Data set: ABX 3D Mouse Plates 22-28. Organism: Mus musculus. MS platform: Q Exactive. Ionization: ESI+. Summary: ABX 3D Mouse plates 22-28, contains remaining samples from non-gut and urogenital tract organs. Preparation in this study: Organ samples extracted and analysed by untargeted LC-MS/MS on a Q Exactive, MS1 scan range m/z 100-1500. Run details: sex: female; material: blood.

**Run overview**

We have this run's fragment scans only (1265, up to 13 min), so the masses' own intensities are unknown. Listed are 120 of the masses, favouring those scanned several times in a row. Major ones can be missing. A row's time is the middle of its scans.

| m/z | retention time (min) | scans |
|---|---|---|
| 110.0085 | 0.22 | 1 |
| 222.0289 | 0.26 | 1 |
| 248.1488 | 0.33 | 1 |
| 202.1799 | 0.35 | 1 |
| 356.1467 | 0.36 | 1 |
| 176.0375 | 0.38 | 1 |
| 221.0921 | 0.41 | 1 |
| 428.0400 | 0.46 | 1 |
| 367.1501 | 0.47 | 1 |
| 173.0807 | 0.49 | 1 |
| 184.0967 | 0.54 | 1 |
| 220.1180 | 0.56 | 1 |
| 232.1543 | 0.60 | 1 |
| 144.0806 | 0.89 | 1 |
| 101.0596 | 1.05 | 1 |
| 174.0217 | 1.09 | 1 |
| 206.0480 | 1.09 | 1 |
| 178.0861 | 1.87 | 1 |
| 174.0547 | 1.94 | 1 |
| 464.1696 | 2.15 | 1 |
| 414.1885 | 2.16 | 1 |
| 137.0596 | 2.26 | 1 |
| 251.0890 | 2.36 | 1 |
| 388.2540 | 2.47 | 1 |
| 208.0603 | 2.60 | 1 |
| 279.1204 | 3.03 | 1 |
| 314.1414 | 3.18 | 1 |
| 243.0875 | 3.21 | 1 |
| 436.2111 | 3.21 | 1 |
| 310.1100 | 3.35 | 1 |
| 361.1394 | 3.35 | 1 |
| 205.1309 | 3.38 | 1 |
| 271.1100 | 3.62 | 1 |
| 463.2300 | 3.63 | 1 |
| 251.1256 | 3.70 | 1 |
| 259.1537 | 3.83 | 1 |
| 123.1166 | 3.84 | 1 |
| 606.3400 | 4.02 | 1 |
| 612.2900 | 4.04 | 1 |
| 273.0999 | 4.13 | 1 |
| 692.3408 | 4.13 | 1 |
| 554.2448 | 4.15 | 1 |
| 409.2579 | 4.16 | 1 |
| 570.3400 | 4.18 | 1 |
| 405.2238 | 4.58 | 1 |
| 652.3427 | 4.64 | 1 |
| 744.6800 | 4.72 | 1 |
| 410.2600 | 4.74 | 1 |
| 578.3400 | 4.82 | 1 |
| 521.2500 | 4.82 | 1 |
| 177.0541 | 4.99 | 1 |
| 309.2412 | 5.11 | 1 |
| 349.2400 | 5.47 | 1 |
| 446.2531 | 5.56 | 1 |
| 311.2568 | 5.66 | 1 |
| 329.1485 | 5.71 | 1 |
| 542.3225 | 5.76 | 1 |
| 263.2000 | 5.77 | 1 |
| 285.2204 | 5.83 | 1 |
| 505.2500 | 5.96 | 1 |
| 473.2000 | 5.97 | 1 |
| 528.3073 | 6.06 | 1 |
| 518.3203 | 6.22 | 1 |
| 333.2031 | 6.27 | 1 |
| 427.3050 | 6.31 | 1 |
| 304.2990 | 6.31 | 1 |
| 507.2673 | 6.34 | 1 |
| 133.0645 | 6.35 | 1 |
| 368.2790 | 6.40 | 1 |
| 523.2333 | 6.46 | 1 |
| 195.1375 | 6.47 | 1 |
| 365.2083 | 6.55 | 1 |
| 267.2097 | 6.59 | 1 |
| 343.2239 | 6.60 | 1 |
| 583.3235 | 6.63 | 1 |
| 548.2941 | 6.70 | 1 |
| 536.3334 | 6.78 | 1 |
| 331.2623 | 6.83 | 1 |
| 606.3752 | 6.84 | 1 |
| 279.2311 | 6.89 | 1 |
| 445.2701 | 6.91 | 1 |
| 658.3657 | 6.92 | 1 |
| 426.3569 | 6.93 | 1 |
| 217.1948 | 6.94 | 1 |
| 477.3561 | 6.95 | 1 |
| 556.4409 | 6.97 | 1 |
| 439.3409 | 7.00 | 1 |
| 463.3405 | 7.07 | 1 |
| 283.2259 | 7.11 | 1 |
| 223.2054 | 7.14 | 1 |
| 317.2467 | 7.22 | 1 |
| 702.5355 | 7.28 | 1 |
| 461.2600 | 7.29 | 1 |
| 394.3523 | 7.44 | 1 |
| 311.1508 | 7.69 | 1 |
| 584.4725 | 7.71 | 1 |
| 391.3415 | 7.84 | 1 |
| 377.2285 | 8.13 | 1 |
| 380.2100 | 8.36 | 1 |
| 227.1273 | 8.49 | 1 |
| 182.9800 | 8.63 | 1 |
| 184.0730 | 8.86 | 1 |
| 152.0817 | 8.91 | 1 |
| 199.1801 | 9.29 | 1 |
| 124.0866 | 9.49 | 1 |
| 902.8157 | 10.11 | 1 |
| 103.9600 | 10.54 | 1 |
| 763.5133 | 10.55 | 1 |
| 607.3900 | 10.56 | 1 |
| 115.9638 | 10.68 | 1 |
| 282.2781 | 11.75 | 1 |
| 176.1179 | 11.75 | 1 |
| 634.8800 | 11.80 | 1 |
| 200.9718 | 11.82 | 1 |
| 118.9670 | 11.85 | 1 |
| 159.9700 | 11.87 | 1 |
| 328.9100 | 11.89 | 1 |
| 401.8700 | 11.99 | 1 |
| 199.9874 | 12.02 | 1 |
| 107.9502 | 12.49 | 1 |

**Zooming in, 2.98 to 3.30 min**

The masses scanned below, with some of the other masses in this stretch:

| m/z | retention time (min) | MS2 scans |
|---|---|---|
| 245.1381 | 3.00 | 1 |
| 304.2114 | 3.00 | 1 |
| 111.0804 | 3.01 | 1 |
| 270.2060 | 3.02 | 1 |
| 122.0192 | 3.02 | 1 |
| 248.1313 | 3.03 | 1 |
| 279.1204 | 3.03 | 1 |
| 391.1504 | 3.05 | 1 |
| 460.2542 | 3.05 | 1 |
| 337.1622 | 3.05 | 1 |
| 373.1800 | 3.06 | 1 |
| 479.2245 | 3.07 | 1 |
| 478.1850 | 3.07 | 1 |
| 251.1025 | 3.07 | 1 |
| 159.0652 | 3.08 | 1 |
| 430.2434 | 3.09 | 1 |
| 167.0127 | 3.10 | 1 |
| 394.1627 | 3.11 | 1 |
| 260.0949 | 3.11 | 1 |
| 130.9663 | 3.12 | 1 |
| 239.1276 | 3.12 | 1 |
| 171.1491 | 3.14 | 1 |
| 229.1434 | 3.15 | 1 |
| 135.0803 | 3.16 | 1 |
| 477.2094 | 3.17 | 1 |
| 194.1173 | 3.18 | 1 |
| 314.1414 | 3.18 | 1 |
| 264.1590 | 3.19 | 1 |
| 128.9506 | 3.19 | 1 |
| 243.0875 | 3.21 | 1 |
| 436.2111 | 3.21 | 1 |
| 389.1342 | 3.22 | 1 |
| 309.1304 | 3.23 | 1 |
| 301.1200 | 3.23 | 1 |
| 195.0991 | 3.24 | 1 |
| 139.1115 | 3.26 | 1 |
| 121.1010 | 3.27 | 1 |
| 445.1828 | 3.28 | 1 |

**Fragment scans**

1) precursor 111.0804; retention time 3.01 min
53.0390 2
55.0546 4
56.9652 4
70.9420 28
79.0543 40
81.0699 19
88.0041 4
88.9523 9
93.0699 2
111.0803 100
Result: Composition C7H11O+; not identified further.
Assigned peaks:
- m/z 53.0390 C4H5+
- m/z 55.0546 C4H7+
- m/z 79.0543 C6H7+
- m/z 81.0699 C6H9+
- m/z 93.0699 C7H9+
- m/z 111.0803 C7H11O+ precursor

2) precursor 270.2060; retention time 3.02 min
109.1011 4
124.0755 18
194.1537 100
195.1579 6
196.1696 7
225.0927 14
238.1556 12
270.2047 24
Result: Best ion formula, uncertain: C15H28NO3+.
Assigned peaks:
- m/z 109.1011 C8H13+
- m/z 124.0755 C7H10NO+
- m/z 194.1537 C12H20NO+
- m/z 196.1696 C12H22NO+
- m/z 238.1556 C14H22O3+•
- m/z 270.2047 C15H28NO3+ precursor

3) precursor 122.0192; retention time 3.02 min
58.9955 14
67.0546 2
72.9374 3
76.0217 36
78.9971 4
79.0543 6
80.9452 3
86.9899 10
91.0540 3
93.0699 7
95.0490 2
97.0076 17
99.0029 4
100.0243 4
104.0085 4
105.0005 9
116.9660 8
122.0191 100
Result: No annotation.

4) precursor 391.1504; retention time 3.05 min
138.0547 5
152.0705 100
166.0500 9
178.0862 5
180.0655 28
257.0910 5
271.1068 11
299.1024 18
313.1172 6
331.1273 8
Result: Fragments with one fitting formula: 152.0705 C8H10NO2+, 138.0547 C7H8NO2+. Tentative formulas, best first: C19H23N2O7+, score 0.12.

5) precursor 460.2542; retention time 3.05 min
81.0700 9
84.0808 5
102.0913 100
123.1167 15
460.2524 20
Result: Fragments with one fitting formula: 123.1167 C9H15+, 102.0913 C5H12NO+, 81.0700 C6H9+. Tentative formulas, best first: C22H38NO9+, score 0.50.

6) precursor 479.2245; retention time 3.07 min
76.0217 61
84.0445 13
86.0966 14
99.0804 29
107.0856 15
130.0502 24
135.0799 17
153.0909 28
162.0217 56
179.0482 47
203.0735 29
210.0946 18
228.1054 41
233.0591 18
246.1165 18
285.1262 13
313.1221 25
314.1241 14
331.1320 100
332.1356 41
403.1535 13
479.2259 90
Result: Fragments with one fitting formula: 130.0502 C5H8NO3+, 107.0856 C8H11+, 99.0804 C6H11O+, 86.0966 C5H12N+, 84.0445 C4H6NO+.

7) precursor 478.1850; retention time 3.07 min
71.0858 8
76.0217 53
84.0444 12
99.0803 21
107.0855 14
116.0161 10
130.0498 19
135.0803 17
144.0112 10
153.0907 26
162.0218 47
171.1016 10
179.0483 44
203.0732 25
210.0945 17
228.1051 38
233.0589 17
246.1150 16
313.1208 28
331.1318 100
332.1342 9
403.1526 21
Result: C19H32N3O9S+; most likely C19H31N3O9S as [M+H]+. No structure assigned.
Candidates for C19H31N3O9S [M+H]+, with the chance of each:
- CCCCCC(=O)C(CC(=O)O)SCC(NC(=O)CCC(N)C(=O)O)C(=O)NCC(=O)O (in silico) 0.05
- NC(CCC(=O)NC(CSC1CC(=O)OC1CCCCCO)C(=O)NCC(=O)O)C(=O)O (in silico) 0.04
- CCCCCC(=O)CC(SCC(NC(=O)CCC(N)C(=O)O)C(=O)NCC(=O)O)C(=O)O (in silico) 0.03
- other 0.88
Assigned peaks:
- m/z 71.0858 C5H11+
- m/z 76.0217 C2H6NS+
- m/z 84.0444 C4H6NO+
- m/z 99.0803 C6H11O+
- m/z 107.0855 C8H11+
- m/z 116.0161 C4H6NOS+
- m/z 130.0498 C5H8NO3+
- m/z 135.0803 C9H11O+
- m/z 144.0112 C5H6NO2S+
- m/z 153.0907 C9H13O2+
- m/z 162.0218 C5H8NO3S+
- m/z 171.1016 C9H15O3+
- m/z 203.0732 C9H15O3S+
- m/z 210.0945 C11H16NOS+
- m/z 228.1051 C11H18NO2S+
- m/z 246.1150 C11H20NO3S+
- m/z 313.1208 C14H21N2O4S+
- m/z 331.1318 C14H23N2O5S+
- m/z 403.1526 C17H27N2O7S+

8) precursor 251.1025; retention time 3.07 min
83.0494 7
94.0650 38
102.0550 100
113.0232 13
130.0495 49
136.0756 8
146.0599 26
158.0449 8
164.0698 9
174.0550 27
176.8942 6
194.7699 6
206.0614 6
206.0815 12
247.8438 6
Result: Tentatively methyl 4-(2-aminophenyl)-2-formamido-4-oxobutanoate, COC(=O)C(CC(=O)c1ccccc1N)NC=O or a related isomer (C12H14N2O4, [M+H]+). Class: Carboxylic acids and derivatives.
Candidates for C12H14N2O4 [M+H]+, with the chance of each:
- methyl 4-(2-aminophenyl)-2-formamido-4-oxobutanoate, COC(=O)C(CC(=O)c1ccccc1N)NC=O 0.34
- other 0.66
Assigned peaks:
- m/z 83.0494 C5H7O+
- m/z 94.0650 C6H8N+
- m/z 102.0550 C4H8NO2+
- m/z 113.0232 C5H5O3+
- m/z 130.0495 C5H8NO3+
- m/z 136.0756 C8H10NO+
- m/z 146.0599 C9H8NO+
- m/z 158.0449 C6H8NO4+
- m/z 164.0698 C9H10NO2+
- m/z 174.0550 C10H8NO2+
- m/z 206.0815 C11H12NO3+

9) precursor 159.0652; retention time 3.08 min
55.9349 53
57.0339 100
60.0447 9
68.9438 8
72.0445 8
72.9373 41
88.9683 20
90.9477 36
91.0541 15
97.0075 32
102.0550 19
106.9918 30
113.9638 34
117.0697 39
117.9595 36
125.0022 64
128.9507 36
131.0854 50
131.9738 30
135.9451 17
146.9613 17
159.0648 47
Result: Best ion formula, uncertain: C7H11O4+. A better scan would help confirm this. Much of the strong signal is not assigned to this ion.

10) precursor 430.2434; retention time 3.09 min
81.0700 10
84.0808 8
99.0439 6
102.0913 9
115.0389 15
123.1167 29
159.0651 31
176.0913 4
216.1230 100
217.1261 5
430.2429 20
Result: [M+H]+ of C21H35NO8, probably COC(=O)CCC(=O)OCCN1C(C)(C)CC(OC(=O)CCC(=O)OC)CC1(C)C. Class: Carboxylic acids and derivatives.
Candidates for C21H35NO8 [M+H]+, with the chance of each:
- COC(=O)CCC(=O)OCCN1C(C)(C)CC(OC(=O)CCC(=O)OC)CC1(C)C 0.78
- other 0.22
Assigned peaks:
- m/z 81.0700 C6H9+
- m/z 84.0808 C5H10N+ tetrahydropyridinium (piperidine type)
- m/z 99.0439 C5H7O2+
- m/z 102.0913 C5H12NO+
- m/z 115.0389 C5H7O3+
- m/z 123.1167 C9H15+
- m/z 159.0651 C7H11O4+
- m/z 176.0913 C7H14NO4+
- m/z 216.1230 C10H18NO4+
- m/z 430.2429 C21H36NO8+ precursor

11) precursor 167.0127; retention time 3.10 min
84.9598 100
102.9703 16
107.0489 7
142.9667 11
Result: Reads as calcium adduct ion (CaC5H7N2O2+).

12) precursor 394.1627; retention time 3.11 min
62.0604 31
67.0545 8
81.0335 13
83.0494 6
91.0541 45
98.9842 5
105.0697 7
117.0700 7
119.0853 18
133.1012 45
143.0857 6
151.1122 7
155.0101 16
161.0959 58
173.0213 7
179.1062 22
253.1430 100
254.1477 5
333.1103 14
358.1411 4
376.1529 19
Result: Mass differences fit H2O to 376.1529, C2H8NO4P to 253.1430. Fragments with one fitting formula: 151.1122 C10H15O+, 143.0857 C11H11+, 133.1012 C10H13+, 119.0853 C9H11+, 117.0700 C9H9+, 105.0697 C8H9+, 91.0541 C7H7+, 83.0494 C5H7O+, 81.0335 C5H5O+, 67.0545 C5H7+, 62.0604 C2H8NO+. Tentative formulas, best first: C16H29NO8P+, score 0.27.

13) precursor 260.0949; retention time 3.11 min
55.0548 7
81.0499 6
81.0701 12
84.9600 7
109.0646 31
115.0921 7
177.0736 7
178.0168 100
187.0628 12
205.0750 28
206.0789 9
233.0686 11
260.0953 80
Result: Fragments with one fitting formula: 109.0646 C7H9O+, 81.0701 C6H9+, 55.0548 C4H7+. Tentative formulas, best first: C11H18NO4S+, score 0.25.

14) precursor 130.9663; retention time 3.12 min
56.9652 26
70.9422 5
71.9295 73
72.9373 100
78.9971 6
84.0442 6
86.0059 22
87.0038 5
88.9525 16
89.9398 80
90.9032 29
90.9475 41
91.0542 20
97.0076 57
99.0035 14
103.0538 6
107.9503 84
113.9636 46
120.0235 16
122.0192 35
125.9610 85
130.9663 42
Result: Reads as iron adduct ion (FeC2H5NO2+).

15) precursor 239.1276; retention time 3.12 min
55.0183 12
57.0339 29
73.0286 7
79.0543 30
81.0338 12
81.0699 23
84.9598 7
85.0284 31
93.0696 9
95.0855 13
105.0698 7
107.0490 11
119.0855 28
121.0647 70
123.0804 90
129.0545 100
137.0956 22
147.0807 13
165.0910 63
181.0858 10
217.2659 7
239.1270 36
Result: Composition C13H19O4+; not identified further.
Assigned peaks:
- m/z 55.0183 C3H3O+
- m/z 57.0339 C3H5O+
- m/z 73.0286 C3H5O2+
- m/z 79.0543 C6H7+
- m/z 81.0338 C5H5O+
- m/z 81.0699 C6H9+
- m/z 85.0284 C4H5O2+
- m/z 93.0696 C7H9+
- m/z 95.0855 C7H11+
- m/z 105.0698 C8H9+
- m/z 107.0490 C7H7O+
- m/z 119.0855 C9H11+
- m/z 121.0647 C8H9O+
- m/z 123.0804 C8H11O+
- m/z 129.0545 C6H9O3+
- m/z 137.0956 C9H13O+
- m/z 147.0807 C10H11O+
- m/z 165.0910 C10H13O2+
- m/z 181.0858 C10H13O3+
- m/z 239.1270 C13H19O4+ precursor

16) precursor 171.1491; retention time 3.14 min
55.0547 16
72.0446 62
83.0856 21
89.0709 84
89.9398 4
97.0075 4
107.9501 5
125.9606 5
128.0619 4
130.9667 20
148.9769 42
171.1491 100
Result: C9H19N2O+; most likely C9H18N2O as [M+H]+. No structure assigned.
Candidates for C9H18N2O [M+H]+, with the chance of each:
- 3-Cyclohexyl-1,1-dimethylurea, CN(C)C(=O)NC1CCCCC1 0.49
- other 0.51
Assigned peaks:
- m/z 55.0547 C4H7+
- m/z 72.0446 C3H6NO+
- m/z 83.0856 C6H11+
- m/z 89.0709 C3H9N2O+
- m/z 171.1491 C9H19N2O+ precursor

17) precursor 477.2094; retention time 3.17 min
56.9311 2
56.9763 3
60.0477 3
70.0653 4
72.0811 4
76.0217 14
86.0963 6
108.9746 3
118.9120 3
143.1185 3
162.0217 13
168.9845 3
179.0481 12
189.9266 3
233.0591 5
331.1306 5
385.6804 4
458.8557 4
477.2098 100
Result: Fragments with one fitting formula: 86.0963 C5H12N+, 72.0811 C4H10N+, 70.0653 C4H8N+.

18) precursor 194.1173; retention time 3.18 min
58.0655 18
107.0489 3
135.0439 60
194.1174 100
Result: [M]+ of C11H16NO2; best candidate, uncertain: (4-carboxyphenyl)methyl-trimethylazanium, C[N+](C)(C)Cc1ccc(C(=O)O)cc1.
Candidates for C11H16NO2 [M]+, with the chance of each:
- (4-carboxyphenyl)methyl-trimethylazanium, C[N+](C)(C)Cc1ccc(C(=O)O)cc1 0.58
- (3-carboxyphenyl)methyl-trimethylazanium, C[N+](C)(C)Cc1cccc(C(=O)O)c1 0.06
- other 0.36
Assigned peaks:
- m/z 58.0655 C3H8N+
- m/z 107.0489 C7H7O+
- m/z 135.0439 C8H7O2+
- m/z 194.1174 C11H16NO2+ precursor

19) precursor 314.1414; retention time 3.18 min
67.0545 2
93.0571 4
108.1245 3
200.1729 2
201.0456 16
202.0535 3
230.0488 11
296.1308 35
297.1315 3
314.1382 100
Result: Mass differences fit H2O to 296.1308. Tentative formulas, best first: C15H24NO4S+, score 0.55. If right, neutral C15H23NO4S, [M+H]+. Under C15H24NO4S+: assigned product ions: 296.1308 C15H22NO3S+, 230.0488 C9H12NO4S+, 202.0535 C8H12NO3S+, 67.0545 C5H7+.

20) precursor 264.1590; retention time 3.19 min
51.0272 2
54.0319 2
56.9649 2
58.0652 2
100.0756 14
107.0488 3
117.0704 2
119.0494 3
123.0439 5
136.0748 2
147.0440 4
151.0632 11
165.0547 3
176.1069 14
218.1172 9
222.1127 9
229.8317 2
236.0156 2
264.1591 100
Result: Composition C15H22NO3+; not identified further.
Assigned peaks:
- m/z 58.0652 C3H8N+
- m/z 100.0756 C5H10NO+
- m/z 107.0488 C7H7O+
- m/z 117.0704 C9H9+
- m/z 119.0494 C8H7O+
- m/z 123.0439 C7H7O2+
- m/z 136.0748 C8H10NO+
- m/z 147.0440 C9H7O2+
- m/z 151.0632 C8H9NO2+•
- m/z 165.0547 C9H9O3+
- m/z 176.1069 C11H14NO+
- m/z 218.1172 C13H16NO2+
- m/z 222.1127 C12H16NO3+
- m/z 264.1591 C15H22NO3+ precursor

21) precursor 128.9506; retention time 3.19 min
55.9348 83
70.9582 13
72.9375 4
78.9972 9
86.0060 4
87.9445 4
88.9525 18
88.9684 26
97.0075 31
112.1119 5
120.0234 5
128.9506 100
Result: Reads as inorganic or metal-containing ion.

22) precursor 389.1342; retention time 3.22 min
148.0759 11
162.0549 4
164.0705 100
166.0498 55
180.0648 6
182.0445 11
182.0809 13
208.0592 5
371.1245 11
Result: Mass differences fit H2O to 371.1245. Tentative formulas, best first: C19H21N2O7+, score 0.73. If right, neutral C19H20N2O7, [M+H]+. Under C19H21N2O7+: peaks explained: 371.1245 C19H19N2O6+, 208.0592 C10H10NO4+, 182.0809 C9H12NO3+, 182.0445 C8H8NO4+, 180.0648 C9H10NO3+, 166.0498 C8H8NO3+, 164.0705 C9H10NO2+, 162.0549 C9H8NO2+, 148.0759 C9H10NO+.

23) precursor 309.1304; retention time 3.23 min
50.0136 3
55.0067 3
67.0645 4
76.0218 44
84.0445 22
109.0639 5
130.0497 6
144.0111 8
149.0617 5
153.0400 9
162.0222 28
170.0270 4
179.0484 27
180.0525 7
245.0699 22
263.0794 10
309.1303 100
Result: Fragments with one fitting formula: 130.0497 C5H8NO3+, 84.0445 C4H6NO+.

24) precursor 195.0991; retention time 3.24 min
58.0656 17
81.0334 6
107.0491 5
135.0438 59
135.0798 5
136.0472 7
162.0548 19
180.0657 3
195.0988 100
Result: Best ion formula, uncertain: C9H16NaO3+. This ion alone may not settle the call.

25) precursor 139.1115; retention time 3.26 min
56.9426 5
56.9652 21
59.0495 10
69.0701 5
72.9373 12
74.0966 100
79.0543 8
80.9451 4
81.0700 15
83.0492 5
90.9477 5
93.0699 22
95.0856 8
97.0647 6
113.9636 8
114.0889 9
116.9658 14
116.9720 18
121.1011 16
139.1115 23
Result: Best ion formula, uncertain: C9H15O+. Much of the strong signal is not assigned to this ion.

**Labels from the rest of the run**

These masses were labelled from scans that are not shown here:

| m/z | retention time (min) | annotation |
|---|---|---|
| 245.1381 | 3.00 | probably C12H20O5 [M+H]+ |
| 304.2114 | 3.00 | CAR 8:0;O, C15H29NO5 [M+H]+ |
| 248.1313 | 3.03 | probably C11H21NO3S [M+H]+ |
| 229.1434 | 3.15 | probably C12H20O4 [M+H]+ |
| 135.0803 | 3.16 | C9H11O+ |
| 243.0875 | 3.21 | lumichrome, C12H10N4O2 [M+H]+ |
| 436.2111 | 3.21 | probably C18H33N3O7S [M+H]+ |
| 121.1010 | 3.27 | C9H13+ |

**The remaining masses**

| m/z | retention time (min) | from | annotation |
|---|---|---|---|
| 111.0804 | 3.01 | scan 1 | C7H11O+ |
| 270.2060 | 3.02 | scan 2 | tentatively C15H28NO3+ |
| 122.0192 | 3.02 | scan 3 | unknown |
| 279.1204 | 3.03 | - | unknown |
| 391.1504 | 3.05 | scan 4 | unknown |
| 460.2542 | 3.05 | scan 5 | unknown |
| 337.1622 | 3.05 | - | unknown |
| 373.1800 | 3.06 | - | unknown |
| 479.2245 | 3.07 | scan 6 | unknown |
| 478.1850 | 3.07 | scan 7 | probably C19H31N3O9S [M+H]+ |
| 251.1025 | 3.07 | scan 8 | tentatively methyl 4-(2-aminophenyl)-2-formamido-4-oxobutanoate or an isomer, C12H14N2O4 [M+H]+ |
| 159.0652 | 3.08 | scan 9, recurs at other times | tentatively C7H11O4+ (the spectrum may be mixed) (perhaps background, or a peak's tail) |
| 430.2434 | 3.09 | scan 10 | likely COC(=O)CCC(=O)OCCN1C(C)(C)CC(OC(=O)CCC(=O)OC)CC1(C)C, C21H35NO8 [M+H]+, usually a lab contaminant |
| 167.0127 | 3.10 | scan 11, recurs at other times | probably a calcium adduct ion (perhaps background, or a peak's tail) |
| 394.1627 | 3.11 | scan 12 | unknown |
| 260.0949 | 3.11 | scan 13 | unknown |
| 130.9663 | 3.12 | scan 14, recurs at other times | probably an iron adduct ion (perhaps background, or a peak's tail) |
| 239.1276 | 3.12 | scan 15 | C13H19O4+ |
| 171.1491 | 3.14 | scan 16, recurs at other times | probably C9H18N2O [M+H]+ (perhaps background, or a peak's tail) |
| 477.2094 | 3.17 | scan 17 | unknown |
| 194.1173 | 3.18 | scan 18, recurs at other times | tentatively (4-carboxyphenyl)methyl-trimethylazanium, C11H16NO2 [M]+, usually a lab contaminant (perhaps background, or a peak's tail) |
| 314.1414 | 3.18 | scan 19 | unknown |
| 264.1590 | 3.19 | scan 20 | C15H22NO3+ |
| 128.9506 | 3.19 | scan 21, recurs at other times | probably an inorganic or metal-containing ion (perhaps background, or a peak's tail) |
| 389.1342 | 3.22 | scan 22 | unknown |
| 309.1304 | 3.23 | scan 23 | unknown |
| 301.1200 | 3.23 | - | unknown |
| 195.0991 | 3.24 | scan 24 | tentatively C9H16NaO3+ |
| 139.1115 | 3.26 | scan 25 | tentatively C9H15O+ (the spectrum may be mixed) |
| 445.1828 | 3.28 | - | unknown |